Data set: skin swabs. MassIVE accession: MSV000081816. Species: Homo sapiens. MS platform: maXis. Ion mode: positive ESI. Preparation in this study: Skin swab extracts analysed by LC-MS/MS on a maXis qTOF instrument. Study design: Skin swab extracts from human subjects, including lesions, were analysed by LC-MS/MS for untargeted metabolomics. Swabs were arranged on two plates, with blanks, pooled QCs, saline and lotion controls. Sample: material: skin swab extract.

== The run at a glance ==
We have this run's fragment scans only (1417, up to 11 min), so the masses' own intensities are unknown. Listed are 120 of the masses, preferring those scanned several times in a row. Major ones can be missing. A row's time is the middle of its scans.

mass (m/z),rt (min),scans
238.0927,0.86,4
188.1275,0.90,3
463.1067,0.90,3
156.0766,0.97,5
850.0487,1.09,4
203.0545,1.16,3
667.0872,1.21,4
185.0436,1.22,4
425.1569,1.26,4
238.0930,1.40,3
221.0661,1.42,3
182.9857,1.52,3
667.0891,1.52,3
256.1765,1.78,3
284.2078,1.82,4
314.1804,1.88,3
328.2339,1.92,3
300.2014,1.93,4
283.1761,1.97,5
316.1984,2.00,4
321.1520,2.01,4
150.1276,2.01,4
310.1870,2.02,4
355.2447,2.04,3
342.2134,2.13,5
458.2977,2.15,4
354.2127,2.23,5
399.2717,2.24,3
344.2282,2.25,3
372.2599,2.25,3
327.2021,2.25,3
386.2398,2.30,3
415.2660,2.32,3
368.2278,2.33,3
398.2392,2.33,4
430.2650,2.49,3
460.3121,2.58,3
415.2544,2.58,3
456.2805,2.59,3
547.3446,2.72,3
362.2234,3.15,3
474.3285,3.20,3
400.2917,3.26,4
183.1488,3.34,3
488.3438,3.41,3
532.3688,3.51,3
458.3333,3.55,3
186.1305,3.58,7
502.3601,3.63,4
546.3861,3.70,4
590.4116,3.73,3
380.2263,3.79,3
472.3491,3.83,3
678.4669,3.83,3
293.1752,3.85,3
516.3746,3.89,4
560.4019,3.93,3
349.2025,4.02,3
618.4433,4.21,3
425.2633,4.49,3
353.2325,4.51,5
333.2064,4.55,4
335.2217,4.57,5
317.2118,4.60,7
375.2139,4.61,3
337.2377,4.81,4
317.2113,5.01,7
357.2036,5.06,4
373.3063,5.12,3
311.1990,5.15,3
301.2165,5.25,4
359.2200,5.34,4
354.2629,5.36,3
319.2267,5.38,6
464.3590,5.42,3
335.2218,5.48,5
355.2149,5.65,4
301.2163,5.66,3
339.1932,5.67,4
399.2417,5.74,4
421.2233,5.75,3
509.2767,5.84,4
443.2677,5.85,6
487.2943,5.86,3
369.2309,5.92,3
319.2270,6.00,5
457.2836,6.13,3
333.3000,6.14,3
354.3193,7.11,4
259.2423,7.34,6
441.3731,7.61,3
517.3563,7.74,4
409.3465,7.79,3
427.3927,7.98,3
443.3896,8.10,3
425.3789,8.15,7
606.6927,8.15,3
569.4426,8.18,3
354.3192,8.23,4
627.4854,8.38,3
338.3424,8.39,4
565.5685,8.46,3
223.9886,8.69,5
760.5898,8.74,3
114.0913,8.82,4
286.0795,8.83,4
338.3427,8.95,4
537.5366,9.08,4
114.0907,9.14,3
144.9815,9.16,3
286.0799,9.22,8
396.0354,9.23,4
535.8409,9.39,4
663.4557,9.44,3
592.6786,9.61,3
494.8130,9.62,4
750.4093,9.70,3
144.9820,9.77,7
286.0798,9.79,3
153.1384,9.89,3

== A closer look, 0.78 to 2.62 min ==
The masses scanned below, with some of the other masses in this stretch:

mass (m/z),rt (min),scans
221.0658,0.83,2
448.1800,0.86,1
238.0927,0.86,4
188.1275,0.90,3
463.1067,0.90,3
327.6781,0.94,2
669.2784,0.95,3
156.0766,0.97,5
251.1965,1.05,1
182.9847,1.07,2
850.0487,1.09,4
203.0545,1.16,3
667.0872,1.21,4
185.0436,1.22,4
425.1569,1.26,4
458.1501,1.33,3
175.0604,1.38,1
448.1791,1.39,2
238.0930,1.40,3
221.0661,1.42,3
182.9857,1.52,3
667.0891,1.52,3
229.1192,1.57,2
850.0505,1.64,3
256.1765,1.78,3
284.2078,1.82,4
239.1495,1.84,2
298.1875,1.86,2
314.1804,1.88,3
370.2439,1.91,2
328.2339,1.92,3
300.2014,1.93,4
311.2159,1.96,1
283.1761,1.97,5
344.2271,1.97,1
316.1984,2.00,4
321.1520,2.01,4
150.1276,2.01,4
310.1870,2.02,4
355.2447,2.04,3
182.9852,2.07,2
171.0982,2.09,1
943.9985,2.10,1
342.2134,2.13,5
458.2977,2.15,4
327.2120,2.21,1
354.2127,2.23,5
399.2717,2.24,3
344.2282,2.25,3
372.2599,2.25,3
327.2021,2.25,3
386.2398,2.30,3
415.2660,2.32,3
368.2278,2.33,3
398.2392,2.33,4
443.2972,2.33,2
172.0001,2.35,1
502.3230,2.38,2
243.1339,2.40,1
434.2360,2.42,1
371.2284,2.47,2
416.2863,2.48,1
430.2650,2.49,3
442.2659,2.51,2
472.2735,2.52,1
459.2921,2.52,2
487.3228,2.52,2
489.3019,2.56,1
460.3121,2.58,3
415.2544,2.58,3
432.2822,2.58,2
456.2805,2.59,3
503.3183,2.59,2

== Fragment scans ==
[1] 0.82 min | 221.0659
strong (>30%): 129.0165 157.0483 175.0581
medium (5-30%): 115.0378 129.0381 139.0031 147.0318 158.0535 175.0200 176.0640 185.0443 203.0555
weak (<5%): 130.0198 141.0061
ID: Composition C8H13O7+; not identified further. Class: Carboxylic acids and derivatives.
Annotated peaks:
- 203.0555: C8H11O6+
- 185.0443: C8H9O5+
- 175.0581: C7H11O5+
- 157.0483: C7H9O4+
- 129.0165: C5H5O4+
- 115.0378: C5H7O3+

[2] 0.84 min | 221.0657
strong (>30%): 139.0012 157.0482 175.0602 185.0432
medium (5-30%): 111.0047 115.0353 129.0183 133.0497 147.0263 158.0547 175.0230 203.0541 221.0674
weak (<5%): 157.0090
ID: C8H13O7+; most likely C8H12O7 as [M+H]+. No structure assigned. Class: Carboxylic acids and derivatives.
Annotated peaks:
- 221.0674: precursor
- 203.0541: C8H11O6+
- 185.0432: C8H9O5+
- 175.0602: C7H11O5+
- 175.0230: C6H7O6+
- 157.0482: C7H9O4+
- 133.0497: C5H9O4+
- 129.0183: C5H5O4+

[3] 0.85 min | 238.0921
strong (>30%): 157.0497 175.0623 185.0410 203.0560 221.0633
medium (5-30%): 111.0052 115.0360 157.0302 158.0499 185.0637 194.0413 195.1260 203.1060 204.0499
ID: Appears at about the same time as scan 2, and the two masses fit one molecule, C8H12O7, as [M+H]+ there and [M+NH4]+ here. So this ion is probably C8H16NO7+.
Annotated peaks:
- 221.0633: C8H13O7+
- 204.0499: C7H10NO6+
- 203.0560: C8H11O6+
- 185.0637: C5H13O7+
- 157.0497: C7H9O4+

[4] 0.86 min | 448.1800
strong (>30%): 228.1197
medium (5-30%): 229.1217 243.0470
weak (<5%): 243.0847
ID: Not annotated.

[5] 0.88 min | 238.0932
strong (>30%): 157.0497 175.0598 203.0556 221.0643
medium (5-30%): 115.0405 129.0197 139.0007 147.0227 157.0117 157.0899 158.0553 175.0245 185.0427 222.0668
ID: Comes out with scan 2, and the two masses fit one molecule, C8H12O7, as [M+H]+ there and [M+NH4]+ here. So this ion is probably C8H16NO7+.
Annotated peaks:
- 221.0643: C8H13O7+
- 203.0556: C8H11O6+
- 185.0427: C8H9O5+
- 175.0598: C7H11O5+
- 175.0245: C6H7O6+
- 157.0497: C7H9O4+
- 157.0117: C6H5O5+
- 129.0197: C5H5O4+
- 115.0405: C5H7O3+

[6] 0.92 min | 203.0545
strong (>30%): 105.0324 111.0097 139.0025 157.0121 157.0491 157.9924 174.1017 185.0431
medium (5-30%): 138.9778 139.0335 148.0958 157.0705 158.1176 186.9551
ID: Composition C8H11O6+; not identified further.
Annotated peaks:
- 185.0431: C8H9O5+
- 157.0491: C7H9O4+
- 157.0121: C6H5O5+
- 105.0324: C7H5O+

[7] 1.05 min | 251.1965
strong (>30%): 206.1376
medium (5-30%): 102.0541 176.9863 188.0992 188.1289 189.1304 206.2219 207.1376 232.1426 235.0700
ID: Neutral losses: C2H7N to 206.1376. Candidate ion formulas, none certain: C11H27N2O4+ 0.12.

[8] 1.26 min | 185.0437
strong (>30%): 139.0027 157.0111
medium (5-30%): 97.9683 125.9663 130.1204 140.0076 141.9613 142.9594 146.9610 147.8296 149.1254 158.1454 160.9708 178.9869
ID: Neutral losses: C2H4 to 157.0111, C2H6O to 139.0027.

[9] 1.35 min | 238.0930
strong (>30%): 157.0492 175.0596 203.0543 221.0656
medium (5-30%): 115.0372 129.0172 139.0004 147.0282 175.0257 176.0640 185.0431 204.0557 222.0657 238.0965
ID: C8H16NO7+; most likely C8H12O7 as [M+NH4]+. No structure assigned.
Annotated peaks:
- 221.0656: C8H13O7+
- 203.0543: C8H11O6+
- 185.0431: C8H9O5+
- 175.0596: C7H11O5+
- 157.0492: C7H9O4+
- 147.0282: C5H7O5+
- 129.0172: C5H5O4+
- 115.0372: C5H7O3+

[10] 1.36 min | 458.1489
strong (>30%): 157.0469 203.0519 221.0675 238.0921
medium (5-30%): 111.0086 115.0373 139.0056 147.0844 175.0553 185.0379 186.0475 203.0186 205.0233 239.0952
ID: Appears at about the same time as scan 9, and the two masses fit one molecule, C8H12O7, as [M+NH4]+ there and [2M+NH4]+ here. From this scan alone: Unassigned.

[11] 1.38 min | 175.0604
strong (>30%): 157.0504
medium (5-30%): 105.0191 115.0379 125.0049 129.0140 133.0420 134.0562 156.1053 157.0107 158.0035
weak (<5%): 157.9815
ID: Composition C7H11O5+; not identified further. Possibly formed in the source.
Annotated peaks:
- 157.0504: C7H9O4+
- 115.0379: C5H7O3+
- 105.0191: C3H5O4+

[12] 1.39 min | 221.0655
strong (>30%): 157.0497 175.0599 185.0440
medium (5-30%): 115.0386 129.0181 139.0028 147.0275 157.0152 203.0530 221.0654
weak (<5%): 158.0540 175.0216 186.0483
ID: Comes out with scan 9, and together they fit one molecule, C8H12O7, as [M+NH4]+ there and [M+H]+ here. So this ion is probably C8H13O7+.
Annotated peaks:
- 221.0654: precursor
- 203.0530: C8H11O6+
- 185.0440: C8H9O5+
- 175.0599: C7H11O5+
- 175.0216: C6H7O6+
- 157.0497: C7H9O4+
- 147.0275: C5H7O5+
- 129.0181: C5H5O4+
- 115.0386: C5H7O3+

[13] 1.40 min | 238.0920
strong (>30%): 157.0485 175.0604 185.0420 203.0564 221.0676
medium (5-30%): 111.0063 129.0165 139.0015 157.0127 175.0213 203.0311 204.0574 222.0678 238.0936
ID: C8H16NO7+; most likely C8H12O7 as [M+NH4]+. No structure assigned.
Annotated peaks:
- 238.0936: precursor
- 221.0676: C8H13O7+
- 203.0564: C8H11O6+
- 185.0420: C8H9O5+
- 175.0604: C7H11O5+
- 157.0485: C7H9O4+
- 157.0127: C6H5O5+
- 129.0165: C5H5O4+
- 111.0063: C5H3O3+

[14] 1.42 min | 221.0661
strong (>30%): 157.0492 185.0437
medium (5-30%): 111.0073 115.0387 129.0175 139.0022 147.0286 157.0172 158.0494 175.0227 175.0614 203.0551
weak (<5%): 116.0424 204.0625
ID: Elutes with scan 9, and the two masses fit one molecule, C8H12O7, as [M+NH4]+ there and [M+H]+ here. So this ion is probably C8H13O7+.
Annotated peaks:
- 203.0551: C8H11O6+
- 185.0437: C8H9O5+
- 175.0614: C7H11O5+
- 175.0227: C6H7O6+
- 157.0492: C7H9O4+
- 147.0286: C5H7O5+
- 129.0175: C5H5O4+
- 115.0387: C5H7O3+
- 111.0073: C5H3O3+

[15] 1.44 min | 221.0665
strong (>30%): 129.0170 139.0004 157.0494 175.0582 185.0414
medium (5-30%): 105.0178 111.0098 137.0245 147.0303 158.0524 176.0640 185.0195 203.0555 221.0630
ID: Elutes with scan 9, and together they fit one molecule, C8H12O7, as [M+NH4]+ there and [M+H]+ here. That would make the ion C8H13O7+.
Annotated peaks:
- 221.0630: precursor
- 203.0555: C8H11O6+
- 175.0582: C7H11O5+
- 157.0494: C7H9O4+
- 147.0303: C5H7O5+
- 137.0245: C7H5O3+
- 129.0170: C5H5O4+
- 105.0178: C3H5O4+

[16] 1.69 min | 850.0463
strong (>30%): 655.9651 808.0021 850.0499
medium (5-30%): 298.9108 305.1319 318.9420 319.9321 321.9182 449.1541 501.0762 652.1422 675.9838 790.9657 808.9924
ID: Neutral losses: C3H6 to 808.0021, C3H9N to 790.9657.

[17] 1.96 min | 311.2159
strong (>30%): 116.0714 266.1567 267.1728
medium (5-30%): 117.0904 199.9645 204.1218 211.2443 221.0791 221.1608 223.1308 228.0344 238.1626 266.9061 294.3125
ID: Neutral losses: C2H7N to 266.1567.

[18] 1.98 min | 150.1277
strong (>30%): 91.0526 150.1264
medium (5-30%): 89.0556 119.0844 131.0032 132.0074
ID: Composition C10H16N+; not identified further.
Annotated peaks:
- 150.1264: precursor
- 119.0844: C9H11+
- 91.0526: C7H7+

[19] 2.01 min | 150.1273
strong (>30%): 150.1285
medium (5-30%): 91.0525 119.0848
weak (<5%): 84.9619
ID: Composition C10H16N+; not identified further. Class: Benzene and substituted derivatives.
Annotated peaks:
- 150.1285: precursor
- 119.0848: C9H11+
- 91.0525: C7H7+

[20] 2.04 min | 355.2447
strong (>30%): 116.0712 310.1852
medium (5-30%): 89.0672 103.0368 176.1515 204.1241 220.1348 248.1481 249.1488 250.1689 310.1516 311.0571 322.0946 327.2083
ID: Neutral losses: C2H7N to 310.1852. By mass alone: 116.0712 C5H10NO2+.

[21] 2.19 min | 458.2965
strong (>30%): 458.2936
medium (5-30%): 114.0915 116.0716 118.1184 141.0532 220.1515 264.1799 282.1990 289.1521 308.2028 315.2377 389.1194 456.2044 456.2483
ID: Ion formula probably C20H44NO10+. A better scan would help confirm this.

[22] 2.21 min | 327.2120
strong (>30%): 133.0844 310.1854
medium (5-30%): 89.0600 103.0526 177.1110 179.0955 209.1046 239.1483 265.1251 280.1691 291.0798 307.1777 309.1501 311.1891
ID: Neutral losses: NH3 to 310.1854. By mass alone: 89.0600 C4H9O2+. Commonly read as 89.0600 (polyethylene glycol unit), though other structures fit. Candidate ion formulas, none certain: C13H31N2O7+ 0.16.

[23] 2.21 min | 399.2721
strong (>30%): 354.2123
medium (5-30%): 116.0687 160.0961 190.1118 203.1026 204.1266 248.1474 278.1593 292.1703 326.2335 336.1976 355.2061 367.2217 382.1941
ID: Neutral losses: C2H7N to 354.2123. By mass alone: 116.0687 C5H10NO2+.

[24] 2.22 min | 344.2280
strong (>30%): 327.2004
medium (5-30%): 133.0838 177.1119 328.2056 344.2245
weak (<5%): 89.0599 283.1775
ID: [M+NH4]+ of C14H30O8: heptaethylene glycol, OCCOCCOCCOCCOCCOCCOCCO. Class: Organooxygen compounds.
Possible structures for C14H30O8 [M+NH4]+ (probability):
- 97% heptaethylene glycol, OCCOCCOCCOCCOCCOCCOCCO
- 3% none of these
Annotated peaks:
- 344.2245: precursor
- 327.2004: C14H31O8+
- 177.1119: C8H17O4+ (*CCOCCOCCOCCO)
- 133.0838: C6H13O3+ (*CCOCCOCCO)

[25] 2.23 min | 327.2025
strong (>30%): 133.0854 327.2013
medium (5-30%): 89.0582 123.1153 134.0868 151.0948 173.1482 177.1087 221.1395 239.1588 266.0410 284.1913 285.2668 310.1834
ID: Appears at about the same time as scan 24, and the two masses fit one molecule, C14H30O8, as [M+NH4]+ there and [M+H]+ here. [M+H]+ of C14H30O8: heptaethylene glycol, OCCOCCOCCOCCOCCOCCOCCO.

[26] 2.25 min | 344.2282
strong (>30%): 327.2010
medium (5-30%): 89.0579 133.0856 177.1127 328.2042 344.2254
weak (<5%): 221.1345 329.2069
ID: [M+NH4]+ of C14H30O8: heptaethylene glycol, OCCOCCOCCOCCOCCOCCOCCO.
Possible structures for C14H30O8 [M+NH4]+ (probability):
- 97% heptaethylene glycol, OCCOCCOCCOCCOCCOCCOCCO
- 3% none of these
Annotated peaks:
- 344.2254: precursor
- 327.2010: C14H31O8+
- 177.1127: C8H17O4+ (*CCOCCOCCOCCO)
- 133.0856: C6H13O3+ (*CCOCCOCCO)
- 89.0579: C4H9O2+ (*CCOCCO)

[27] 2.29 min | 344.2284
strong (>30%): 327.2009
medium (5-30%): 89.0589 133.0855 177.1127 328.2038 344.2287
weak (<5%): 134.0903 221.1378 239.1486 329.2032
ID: [M+NH4]+ of C14H30O8: heptaethylene glycol, OCCOCCOCCOCCOCCOCCOCCO. Class: Organooxygen compounds.
Possible structures for C14H30O8 [M+NH4]+ (probability):
- 97% heptaethylene glycol, OCCOCCOCCOCCOCCOCCOCCO
- 3% none of these
Annotated peaks:
- 344.2287: precursor
- 327.2009: C14H31O8+
- 177.1127: C8H17O4+ (*CCOCCOCCOCCO)
- 133.0855: C6H13O3+ (*CCOCCOCCO)
- 89.0589: C4H9O2+ (*CCOCCO)

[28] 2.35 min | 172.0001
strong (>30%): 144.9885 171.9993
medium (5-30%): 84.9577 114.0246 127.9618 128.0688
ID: Ion formula probably C5H6N3S2+.
Possible structures for C5H5N3S2 [M+H]+ (probability):
- 18% (5-amino-3-methyl-1,2-thiazol-4-yl) thiocyanate, Cc1nsc(N)c1SC#N
- 4% (2-amino-4-methyl-1,3-thiazol-5-yl) thiocyanate, Cc1nc(N)sc1SC#N
- 4% CSc1nc(N)c(C#N)s1
- 74% none of these
Annotated peaks:
- 171.9993: precursor
- 144.9885: C4H5N2S2+
- 127.9618: C4H2NS2+

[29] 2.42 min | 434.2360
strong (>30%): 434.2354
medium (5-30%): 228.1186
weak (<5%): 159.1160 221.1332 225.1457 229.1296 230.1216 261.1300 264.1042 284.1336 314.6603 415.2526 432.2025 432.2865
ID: Candidate ion formulas, none certain: C24H36NO4S+ 0.22.

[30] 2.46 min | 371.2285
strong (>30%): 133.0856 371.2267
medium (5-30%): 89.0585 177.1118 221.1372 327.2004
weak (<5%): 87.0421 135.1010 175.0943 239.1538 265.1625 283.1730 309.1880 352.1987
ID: Composition C16H35O9+; not identified further. Class: Organooxygen compounds.
Annotated peaks:
- 371.2267: precursor
- 327.2004: C14H31O8+
- 283.1730: C12H27O7+
- 265.1625: C12H25O6+
- 221.1372: C10H21O5+
- 177.1118: C8H17O4+
- 175.0943: C8H15O4+
- 133.0856: C6H13O3+
- 89.0585: C4H9O2+
- 87.0421: C4H7O2+

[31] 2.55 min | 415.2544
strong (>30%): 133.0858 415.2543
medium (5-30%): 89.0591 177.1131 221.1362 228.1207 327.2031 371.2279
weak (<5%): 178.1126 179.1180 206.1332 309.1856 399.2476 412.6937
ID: C18H38O10, [M+H]+: Nonaethylene glycol or an isomer (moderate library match). OCCOCCOCCOCCOCCOCCOCCOCCOCCO.
Annotated peaks:
- 415.2543: precursor
- 371.2279: C16H35O9+
- 327.2031: C14H31O8+
- 221.1362: C10H21O5+
- 177.1131: C8H17O4+
- 133.0858: C6H13O3+
- 89.0591: C4H9O2+

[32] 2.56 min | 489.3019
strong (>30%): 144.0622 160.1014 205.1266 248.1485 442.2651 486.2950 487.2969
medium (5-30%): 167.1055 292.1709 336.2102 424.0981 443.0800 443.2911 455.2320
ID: Unknown.

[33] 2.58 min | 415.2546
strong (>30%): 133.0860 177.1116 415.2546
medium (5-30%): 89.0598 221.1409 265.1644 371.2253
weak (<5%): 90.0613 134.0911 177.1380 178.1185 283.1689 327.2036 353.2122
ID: Nonaethylene glycol, C18H38O10, [M+H]+, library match (level 2). SMILES OCCOCCOCCOCCOCCOCCOCCOCCOCCO.
Annotated peaks:
- 415.2546: precursor
- 371.2253: C16H35O9+
- 327.2036: C14H31O8+ (*OCCOCCOCCOCCOCCOCCOCCO)
- 265.1644: C12H25O6+ (*CCOCCOCCOCCOCCOCCO)
- 177.1116: C8H17O4+ (*CCOCCOCCOCCO)
- 133.0860: C6H13O3+ (*CCOCCOCCO)
- 89.0598: C4H9O2+ (*CCOCCO)

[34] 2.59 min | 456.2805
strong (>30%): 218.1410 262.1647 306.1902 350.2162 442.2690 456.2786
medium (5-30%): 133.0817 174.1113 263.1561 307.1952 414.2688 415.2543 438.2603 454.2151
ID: Composition C20H42NO10+; not identified further. Another ion of the same compound would help confirm this.
Annotated peaks:
- 456.2786: precursor
- 442.2690: C19H40NO10+
- 415.2543: C18H39O10+
- 414.2688: C18H40NO9+
- 350.2162: C16H32NO7+
- 306.1902: C14H28NO6+
- 262.1647: C12H24NO5+
- 218.1410: C10H20NO4+
- 174.1113: C8H16NO3+

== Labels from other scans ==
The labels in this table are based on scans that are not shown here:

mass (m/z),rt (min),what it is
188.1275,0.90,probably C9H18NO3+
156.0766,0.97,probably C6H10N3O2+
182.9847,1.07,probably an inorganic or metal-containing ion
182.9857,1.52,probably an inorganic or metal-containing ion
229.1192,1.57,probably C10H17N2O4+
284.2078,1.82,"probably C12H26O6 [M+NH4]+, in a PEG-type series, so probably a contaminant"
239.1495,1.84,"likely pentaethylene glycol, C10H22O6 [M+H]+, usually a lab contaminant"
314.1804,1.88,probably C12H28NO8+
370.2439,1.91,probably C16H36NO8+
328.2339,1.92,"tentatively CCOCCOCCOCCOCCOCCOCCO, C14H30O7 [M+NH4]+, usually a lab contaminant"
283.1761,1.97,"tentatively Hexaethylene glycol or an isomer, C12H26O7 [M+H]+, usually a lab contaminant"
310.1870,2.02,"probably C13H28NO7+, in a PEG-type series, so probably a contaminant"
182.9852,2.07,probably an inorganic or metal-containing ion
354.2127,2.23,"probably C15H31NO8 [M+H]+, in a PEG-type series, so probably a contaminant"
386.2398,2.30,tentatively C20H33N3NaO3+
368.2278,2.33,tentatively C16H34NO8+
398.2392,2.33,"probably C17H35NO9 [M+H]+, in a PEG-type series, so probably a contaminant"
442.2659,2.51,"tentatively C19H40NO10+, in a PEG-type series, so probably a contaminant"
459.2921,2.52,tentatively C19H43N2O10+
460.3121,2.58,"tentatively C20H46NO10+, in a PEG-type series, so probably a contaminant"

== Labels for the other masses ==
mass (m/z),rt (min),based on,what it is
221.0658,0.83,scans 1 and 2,probably C8H12O7 [M+H]+
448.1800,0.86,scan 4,unknown
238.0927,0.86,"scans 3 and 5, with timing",probably [M+NH4]+ of the molecule that gives 221.0658 (C8H12O7)
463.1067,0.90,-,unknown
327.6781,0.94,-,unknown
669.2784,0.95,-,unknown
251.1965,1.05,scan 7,unknown
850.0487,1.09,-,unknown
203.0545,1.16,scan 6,C8H11O6+
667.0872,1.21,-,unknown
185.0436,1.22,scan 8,unknown
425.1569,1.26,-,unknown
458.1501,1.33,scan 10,unknown
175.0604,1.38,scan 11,probably C7H11O5+
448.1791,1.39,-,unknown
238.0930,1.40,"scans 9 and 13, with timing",probably [M+NH4]+ of the molecule that gives 221.0661 (C8H12O7)
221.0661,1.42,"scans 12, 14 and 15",probably C8H12O7 [M+H]+
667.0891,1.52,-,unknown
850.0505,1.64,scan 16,unknown
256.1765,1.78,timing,"probably [M+NH4]+ of the molecule that gives 239.1495 (likely pentaethylene glycol), usually a lab contaminant"
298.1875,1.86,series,"likely an ethoxylated polymer, in a series 44.026 Da apart in neutral mass"
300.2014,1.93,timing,"probably [M+NH4]+ of the molecule that gives 283.1761 (tentatively Hexaethylene glycol or an isomer), usually a lab contaminant"
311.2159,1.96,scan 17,unknown
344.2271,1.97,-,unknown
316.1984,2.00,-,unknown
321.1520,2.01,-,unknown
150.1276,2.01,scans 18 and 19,C10H16N+
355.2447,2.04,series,"likely an ethoxylated polymer, in a series 44.026 Da apart in neutral mass"
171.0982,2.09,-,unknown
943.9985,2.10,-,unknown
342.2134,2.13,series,"likely an ethoxylated polymer, in a series 44.026 Da apart in neutral mass"
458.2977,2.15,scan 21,tentatively C20H44NO10+
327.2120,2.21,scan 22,unknown
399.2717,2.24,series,"likely an ethoxylated polymer, in a series 44.026 Da apart in neutral mass"
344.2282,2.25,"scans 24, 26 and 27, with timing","probably [M+NH4]+ of the molecule that gives 327.2021 (likely heptaethylene glycol), usually a lab contaminant"
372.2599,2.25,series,"likely an ethoxylated polymer, in a series 44.026 Da apart in neutral mass"
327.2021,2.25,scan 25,"likely heptaethylene glycol, C14H30O8 [M+H]+, usually a lab contaminant"
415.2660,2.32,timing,"probably [M+NH4]+ of the molecule that gives 398.2392 (C17H35NO9), in a PEG-type series, so probably a contaminant"
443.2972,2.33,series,"likely an ethoxylated polymer, in a series 44.026 Da apart in neutral mass"
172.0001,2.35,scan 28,tentatively C5H6N3S2+
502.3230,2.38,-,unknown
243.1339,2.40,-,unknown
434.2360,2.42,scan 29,unknown
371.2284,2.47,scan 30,"C16H35O9+, in a PEG-type series, so probably a contaminant"
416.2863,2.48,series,"likely an ethoxylated polymer, in a series 44.026 Da apart in neutral mass"
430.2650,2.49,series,"likely an ethoxylated polymer, in a series 44.026 Da apart in neutral mass"
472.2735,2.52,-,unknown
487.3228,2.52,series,"likely an ethoxylated polymer, in a series 44.026 Da apart in neutral mass"
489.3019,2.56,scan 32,unknown
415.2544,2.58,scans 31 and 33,"putatively Nonaethylene glycol, C18H38O10 [M+H]+, usually a lab contaminant"
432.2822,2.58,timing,"probably [M+NH4]+ of the molecule that gives 415.2544 (putatively Nonaethylene glycol), usually a lab contaminant"
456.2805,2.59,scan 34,probably C20H42NO10+
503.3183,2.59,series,"likely an ethoxylated polymer, in a series 44.026 Da apart in neutral mass"

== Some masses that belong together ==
- At 0.83 min, 2 masses probably come from one molecule, C8H12O7: 221.0658 [M+H]+ and 238.0927 [M+NH4]+.
- At 1.42 min, 2 masses probably come from one molecule, C8H12O7: 221.0661 [M+H]+ and 238.0930 [M+NH4]+.
- At 1.84 min, 2 masses probably come from one molecule, likely pentaethylene glycol (C10H22O6), usually a lab contaminant: 239.1495 [M+H]+ and 256.1765 [M+NH4]+.
- At 1.97 min, 2 masses probably come from one molecule, tentatively Hexaethylene glycol or an isomer (C12H26O7), usually a lab contaminant: 283.1761 [M+H]+ and 300.2014 [M+NH4]+.
- At 2.25 min, 2 masses probably come from one molecule, likely heptaethylene glycol (C14H30O8), usually a lab contaminant: 327.2021 [M+H]+ and 344.2282 [M+NH4]+.
- At 2.33 min, 2 masses probably come from one molecule, C17H35NO9, in a PEG-type series, so probably a contaminant: 398.2392 [M+H]+ and 415.2660 [M+NH4]+.
- At 2.58 min, 2 masses probably come from one molecule, putatively Nonaethylene glycol (C18H38O10), usually a lab contaminant: 415.2544 [M+H]+ and 432.2822 [M+NH4]+.